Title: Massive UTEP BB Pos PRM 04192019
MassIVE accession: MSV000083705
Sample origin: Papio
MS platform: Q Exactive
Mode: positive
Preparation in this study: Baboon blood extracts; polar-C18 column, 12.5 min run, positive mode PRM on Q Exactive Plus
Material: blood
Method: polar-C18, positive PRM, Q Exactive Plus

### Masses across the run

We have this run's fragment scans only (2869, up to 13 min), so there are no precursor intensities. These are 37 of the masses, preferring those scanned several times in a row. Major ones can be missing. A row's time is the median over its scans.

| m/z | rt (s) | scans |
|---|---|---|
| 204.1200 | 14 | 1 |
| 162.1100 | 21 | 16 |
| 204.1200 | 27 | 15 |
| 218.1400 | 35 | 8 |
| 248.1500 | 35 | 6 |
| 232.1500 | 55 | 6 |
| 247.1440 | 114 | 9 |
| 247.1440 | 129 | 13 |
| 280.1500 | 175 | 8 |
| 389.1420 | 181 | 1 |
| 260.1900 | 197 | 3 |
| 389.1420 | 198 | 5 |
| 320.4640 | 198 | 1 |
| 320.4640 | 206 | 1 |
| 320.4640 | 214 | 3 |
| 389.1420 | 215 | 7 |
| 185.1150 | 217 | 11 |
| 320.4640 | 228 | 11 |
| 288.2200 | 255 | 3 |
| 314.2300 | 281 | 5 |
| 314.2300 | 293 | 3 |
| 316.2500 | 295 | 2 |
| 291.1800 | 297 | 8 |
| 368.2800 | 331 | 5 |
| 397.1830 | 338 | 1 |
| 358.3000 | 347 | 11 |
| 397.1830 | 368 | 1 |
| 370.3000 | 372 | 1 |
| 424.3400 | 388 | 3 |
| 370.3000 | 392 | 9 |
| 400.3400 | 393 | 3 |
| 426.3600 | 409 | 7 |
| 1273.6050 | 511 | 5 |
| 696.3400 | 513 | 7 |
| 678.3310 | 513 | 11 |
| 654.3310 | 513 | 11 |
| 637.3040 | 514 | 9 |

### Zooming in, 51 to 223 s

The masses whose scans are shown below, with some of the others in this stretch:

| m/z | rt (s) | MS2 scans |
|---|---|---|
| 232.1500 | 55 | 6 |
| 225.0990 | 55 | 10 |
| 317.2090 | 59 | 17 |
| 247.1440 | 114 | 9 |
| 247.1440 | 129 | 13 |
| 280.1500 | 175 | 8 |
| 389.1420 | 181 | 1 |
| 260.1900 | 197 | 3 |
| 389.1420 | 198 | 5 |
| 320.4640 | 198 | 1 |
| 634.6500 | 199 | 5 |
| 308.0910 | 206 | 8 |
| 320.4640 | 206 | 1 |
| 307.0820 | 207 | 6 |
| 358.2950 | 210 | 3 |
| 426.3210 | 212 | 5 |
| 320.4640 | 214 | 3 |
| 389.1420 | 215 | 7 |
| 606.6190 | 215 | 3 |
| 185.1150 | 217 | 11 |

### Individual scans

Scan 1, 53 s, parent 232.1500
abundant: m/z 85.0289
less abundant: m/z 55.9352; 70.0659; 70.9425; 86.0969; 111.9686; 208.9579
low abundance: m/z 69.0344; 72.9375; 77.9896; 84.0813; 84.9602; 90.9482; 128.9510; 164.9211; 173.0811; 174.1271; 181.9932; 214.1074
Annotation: Low-mass fragments fit 86.0969 C5H12N+, 84.0813 C5H10N+, 70.0659 C4H8N+. Often a marker: 86.0969 (leucine or isoleucine immonium), 70.0659 (proline immonium); isomers are possible.

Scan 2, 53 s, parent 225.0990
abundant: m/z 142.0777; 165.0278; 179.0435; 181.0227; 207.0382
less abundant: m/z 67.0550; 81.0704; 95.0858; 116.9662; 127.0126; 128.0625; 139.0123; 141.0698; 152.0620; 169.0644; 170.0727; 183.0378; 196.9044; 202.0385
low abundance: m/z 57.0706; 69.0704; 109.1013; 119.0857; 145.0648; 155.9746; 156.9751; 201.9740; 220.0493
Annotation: Low-mass fragments fit 119.0857 C9H11+, 109.1013 C8H13+, 95.0858 C7H11+, 81.0704 C6H9+, 69.0704 C5H9+, 67.0550 C5H7+, 57.0706 C4H9+.

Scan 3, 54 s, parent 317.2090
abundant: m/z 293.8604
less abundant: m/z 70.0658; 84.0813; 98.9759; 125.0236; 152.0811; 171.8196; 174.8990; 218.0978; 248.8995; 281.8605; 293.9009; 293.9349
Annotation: Best ion formula, uncertain: C15H29N2O5+. This scan alone may not settle the call.

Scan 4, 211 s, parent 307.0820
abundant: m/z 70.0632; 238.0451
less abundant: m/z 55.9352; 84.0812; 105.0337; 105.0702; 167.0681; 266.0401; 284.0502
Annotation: Low-mass fragments fit 105.0702 C8H9+, 84.0812 C5H10N+. Often a marker: 84.0812 (lysine or pipecolate immonium); isomers are possible.

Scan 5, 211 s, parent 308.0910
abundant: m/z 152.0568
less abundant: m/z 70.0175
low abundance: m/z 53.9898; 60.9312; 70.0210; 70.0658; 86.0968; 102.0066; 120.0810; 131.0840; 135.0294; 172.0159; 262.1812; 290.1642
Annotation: Best ion formula, uncertain: C17H11N5Na+. This scan alone may not settle the call. Some main peaks are unassigned, so the spectrum may be mixed.

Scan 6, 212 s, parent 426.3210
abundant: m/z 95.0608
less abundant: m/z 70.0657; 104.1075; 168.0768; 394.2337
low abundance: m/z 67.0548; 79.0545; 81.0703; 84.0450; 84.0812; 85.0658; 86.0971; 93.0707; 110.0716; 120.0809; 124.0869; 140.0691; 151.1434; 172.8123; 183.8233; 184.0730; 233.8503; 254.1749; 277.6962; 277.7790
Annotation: Low-mass fragments fit 120.0809 C8H10N+, 104.1075 C5H14NO+, 95.0608 C5H7N2+, 86.0971 C5H12N+, 84.0812 C5H10N+, 81.0703 C6H9+, 70.0657 C4H8N+.

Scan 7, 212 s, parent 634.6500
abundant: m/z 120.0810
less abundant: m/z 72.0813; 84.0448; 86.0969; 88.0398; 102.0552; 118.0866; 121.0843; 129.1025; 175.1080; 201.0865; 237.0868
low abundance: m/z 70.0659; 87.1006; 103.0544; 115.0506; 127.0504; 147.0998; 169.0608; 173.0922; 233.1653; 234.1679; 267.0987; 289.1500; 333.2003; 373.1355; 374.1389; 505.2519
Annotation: Tentative formulas, best first: C42H84NO2+ 0.58. Under C42H84NO2+: fragments: 120.0810 C8H10N+, 118.0866 C5H12NO2+, 103.0544 C8H7+, 102.0552 C4H8NO2+, 88.0398 C3H6NO2+, 86.0969 C5H12N+, 84.0448 C4H6NO+, 72.0813 C4H10N+, 70.0659 C4H8N+.

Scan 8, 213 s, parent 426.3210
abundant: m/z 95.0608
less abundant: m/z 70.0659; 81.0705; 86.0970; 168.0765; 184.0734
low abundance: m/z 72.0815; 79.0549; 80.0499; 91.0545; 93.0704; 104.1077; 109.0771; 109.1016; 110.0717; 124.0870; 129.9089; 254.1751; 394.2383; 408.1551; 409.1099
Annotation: Low-mass fragments fit 95.0608 C5H7N2+, 91.0545 C7H7+, 86.0970 C5H12N+, 81.0705 C6H9+, 70.0659 C4H8N+.

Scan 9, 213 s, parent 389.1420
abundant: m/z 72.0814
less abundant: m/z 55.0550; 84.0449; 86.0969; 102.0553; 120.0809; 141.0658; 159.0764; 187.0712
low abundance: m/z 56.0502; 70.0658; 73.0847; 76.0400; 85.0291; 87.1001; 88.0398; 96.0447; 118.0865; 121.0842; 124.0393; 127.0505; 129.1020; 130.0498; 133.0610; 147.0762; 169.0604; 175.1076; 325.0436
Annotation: Low-mass fragments fit 120.0809 C8H10N+, 118.0865 C5H12NO2+, 102.0553 C4H8NO2+, 86.0969 C5H12N+, 84.0449 C4H6NO+, 72.0814 C4H10N+, 55.0550 C4H7+. Often a marker: 120.0809 (phenylalanine immonium), 86.0969 (leucine or isoleucine immonium), 84.0449 (glutamate or glutamine fragment); isomers are possible.

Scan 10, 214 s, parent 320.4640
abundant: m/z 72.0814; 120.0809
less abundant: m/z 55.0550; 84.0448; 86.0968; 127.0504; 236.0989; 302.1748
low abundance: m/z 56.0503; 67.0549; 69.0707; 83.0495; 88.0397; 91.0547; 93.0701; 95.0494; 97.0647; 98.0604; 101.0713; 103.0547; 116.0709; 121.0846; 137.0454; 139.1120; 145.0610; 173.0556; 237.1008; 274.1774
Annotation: Low-mass fragments fit 120.0809 C8H10N+, 88.0397 C3H6NO2+, 86.0968 C5H12N+, 84.0448 C4H6NO+, 72.0814 C4H10N+, 55.0550 C4H7+. Often a marker: 120.0809 (phenylalanine immonium); isomers are possible.

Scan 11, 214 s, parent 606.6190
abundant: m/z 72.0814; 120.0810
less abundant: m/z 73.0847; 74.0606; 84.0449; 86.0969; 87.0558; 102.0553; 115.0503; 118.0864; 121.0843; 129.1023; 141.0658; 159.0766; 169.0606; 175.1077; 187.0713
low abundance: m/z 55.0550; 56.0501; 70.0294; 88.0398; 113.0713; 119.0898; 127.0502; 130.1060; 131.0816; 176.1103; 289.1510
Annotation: Tentative formulas, best first: C40H80NO2+ 0.52. Under C40H80NO2+: fragments: 120.0810 C8H10N+, 118.0864 C5H12NO2+, 102.0553 C4H8NO2+, 88.0398 C3H6NO2+, 86.0969 C5H12N+, 84.0449 C4H6NO+, 74.0606 C3H8NO+, 72.0814 C4H10N+, 70.0294 C3H4NO+, 56.0501 C3H6N+, 55.0550 C4H7+.

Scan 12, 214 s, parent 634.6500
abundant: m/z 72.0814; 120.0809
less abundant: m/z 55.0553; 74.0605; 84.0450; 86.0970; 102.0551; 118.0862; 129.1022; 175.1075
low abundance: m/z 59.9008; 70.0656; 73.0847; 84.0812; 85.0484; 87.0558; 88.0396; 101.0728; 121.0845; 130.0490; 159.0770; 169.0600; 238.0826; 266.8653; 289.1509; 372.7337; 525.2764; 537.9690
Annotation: Tentative formulas, best first: C42H84NO2+ 0.77. Under C42H84NO2+: assigned product ions: 120.0809 C8H10N+, 118.0862 C5H12NO2+, 102.0551 C4H8NO2+, 86.0970 C5H12N+, 84.0812 C5H10N+, 84.0450 C4H6NO+, 74.0605 C3H8NO+, 72.0814 C4H10N+, 70.0656 C4H8N+, 55.0553 C4H7+.

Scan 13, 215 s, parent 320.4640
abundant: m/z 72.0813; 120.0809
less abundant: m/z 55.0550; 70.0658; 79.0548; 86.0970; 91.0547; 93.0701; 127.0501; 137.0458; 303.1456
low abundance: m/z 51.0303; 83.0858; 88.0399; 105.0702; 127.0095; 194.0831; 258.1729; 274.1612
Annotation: Low-mass fragments fit 120.0809 C8H10N+, 105.0702 C8H9+, 93.0701 C7H9+, 91.0547 C7H7+, 88.0399 C3H6NO2+, 86.0970 C5H12N+, 83.0858 C6H11+, 79.0548 C6H7+, 72.0813 C4H10N+, 70.0658 C4H8N+, 55.0550 C4H7+. Often a marker: 120.0809 (phenylalanine immonium); isomers are possible.

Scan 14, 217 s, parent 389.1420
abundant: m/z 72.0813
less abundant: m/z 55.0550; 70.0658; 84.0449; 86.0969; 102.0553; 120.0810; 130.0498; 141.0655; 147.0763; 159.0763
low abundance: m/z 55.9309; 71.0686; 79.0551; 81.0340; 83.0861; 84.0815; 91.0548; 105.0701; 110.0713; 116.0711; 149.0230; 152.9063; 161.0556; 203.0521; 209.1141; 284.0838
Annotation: Low-mass fragments fit 120.0810 C8H10N+, 116.0711 C5H10NO2+, 105.0701 C8H9+, 102.0553 C4H8NO2+, 86.0969 C5H12N+, 84.0815 C5H10N+, 84.0449 C4H6NO+, 79.0551 C6H7+, 72.0813 C4H10N+, 70.0658 C4H8N+, 55.0550 C4H7+. Often a marker: 120.0810 (phenylalanine immonium), 86.0969 (leucine or isoleucine immonium), 84.0449 (glutamate or glutamine fragment); isomers are possible.

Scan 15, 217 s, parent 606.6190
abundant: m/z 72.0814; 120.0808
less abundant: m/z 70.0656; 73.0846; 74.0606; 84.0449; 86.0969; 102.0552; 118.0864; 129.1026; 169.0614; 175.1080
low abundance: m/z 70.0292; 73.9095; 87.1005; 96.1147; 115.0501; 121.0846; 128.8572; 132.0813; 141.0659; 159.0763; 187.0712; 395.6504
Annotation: Tentative formulas, best first: C40H80NO2+ 0.66. Under C40H80NO2+: fragment formulas: 120.0808 C8H10N+, 118.0864 C5H12NO2+, 102.0552 C4H8NO2+, 86.0969 C5H12N+, 84.0449 C4H6NO+, 74.0606 C3H8NO+, 72.0814 C4H10N+, 70.0656 C4H8N+, 70.0292 C3H4NO+.

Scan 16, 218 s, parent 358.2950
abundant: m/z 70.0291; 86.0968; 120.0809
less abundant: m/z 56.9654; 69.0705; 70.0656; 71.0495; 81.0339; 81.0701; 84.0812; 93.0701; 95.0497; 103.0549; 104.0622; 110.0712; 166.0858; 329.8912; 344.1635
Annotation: Best ion formula, uncertain: C20H40NO4+. This scan alone may not settle the call.
Peak formulas, by exact mass: 166.0858: C9H12NO2+; 120.0809: C8H10N+; 103.0549: C8H7+; 95.0497: C6H7O+; 93.0701: C7H9+; 86.0968: C5H12N+; 84.0812: C5H10N+; 81.0701: C6H9+; 81.0339: C5H5O+; 71.0495: C4H7O+; 70.0656: C4H8N+; 70.0291: C3H4NO+; 69.0705: C5H9+

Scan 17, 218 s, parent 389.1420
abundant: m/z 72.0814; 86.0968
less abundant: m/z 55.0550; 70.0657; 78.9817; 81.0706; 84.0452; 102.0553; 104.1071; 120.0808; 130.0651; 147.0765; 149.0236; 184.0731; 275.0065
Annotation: Low-mass fragments fit 104.1071 C5H14NO+, 102.0553 C4H8NO2+, 86.0968 C5H12N+, 84.0452 C4H6NO+, 81.0706 C6H9+, 72.0814 C4H10N+, 70.0657 C4H8N+, 55.0550 C4H7+. Often a marker: 84.0452 (glutamate or glutamine fragment), 70.0657 (proline immonium); isomers are possible.

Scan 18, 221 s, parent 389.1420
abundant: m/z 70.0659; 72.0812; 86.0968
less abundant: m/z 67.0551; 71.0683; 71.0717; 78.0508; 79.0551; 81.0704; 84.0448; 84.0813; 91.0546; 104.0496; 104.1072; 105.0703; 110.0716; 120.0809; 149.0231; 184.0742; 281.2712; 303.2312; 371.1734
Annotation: Low-mass fragments fit 120.0809 C8H10N+, 105.0703 C8H9+, 104.1072 C5H14NO+, 104.0496 C7H6N+, 91.0546 C7H7+, 86.0968 C5H12N+, 84.0813 C5H10N+, 84.0448 C4H6NO+, 81.0704 C6H9+, 79.0551 C6H7+, 72.0812 C4H10N+, 70.0659 C4H8N+, 67.0551 C5H7+. Often a marker: 120.0809 (phenylalanine immonium), 104.1072 (choline), 91.0546 (benzyl or tropylium); isomers are possible.

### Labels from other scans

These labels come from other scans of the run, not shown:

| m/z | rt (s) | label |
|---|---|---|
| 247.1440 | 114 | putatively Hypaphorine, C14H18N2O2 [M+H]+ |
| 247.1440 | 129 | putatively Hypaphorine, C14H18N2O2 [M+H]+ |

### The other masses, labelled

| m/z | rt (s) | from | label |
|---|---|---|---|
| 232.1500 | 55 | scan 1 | unlabelled |
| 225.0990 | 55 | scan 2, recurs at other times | unlabelled (perhaps background, or a peak's tail) |
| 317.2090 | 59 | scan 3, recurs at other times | tentatively C15H29N2O5+ (perhaps background, or a peak's tail) |
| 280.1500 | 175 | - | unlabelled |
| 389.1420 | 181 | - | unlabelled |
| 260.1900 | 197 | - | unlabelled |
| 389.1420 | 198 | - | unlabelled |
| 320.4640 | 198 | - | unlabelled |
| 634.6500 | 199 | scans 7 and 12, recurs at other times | unlabelled (perhaps background, or a peak's tail) |
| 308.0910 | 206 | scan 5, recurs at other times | tentatively C17H11N5Na+ (the spectrum may be mixed) (perhaps background, or a peak's tail) |
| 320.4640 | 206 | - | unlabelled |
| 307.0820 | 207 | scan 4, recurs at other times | unlabelled (perhaps background, or a peak's tail) |
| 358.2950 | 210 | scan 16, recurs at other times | tentatively C20H40NO4+ (perhaps background, or a peak's tail) |
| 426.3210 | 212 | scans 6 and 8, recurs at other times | unlabelled (perhaps background, or a peak's tail) |
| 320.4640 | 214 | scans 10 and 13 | unlabelled |
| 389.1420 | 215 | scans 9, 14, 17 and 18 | unlabelled |
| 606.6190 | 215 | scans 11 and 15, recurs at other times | unlabelled (perhaps background, or a peak's tail) |
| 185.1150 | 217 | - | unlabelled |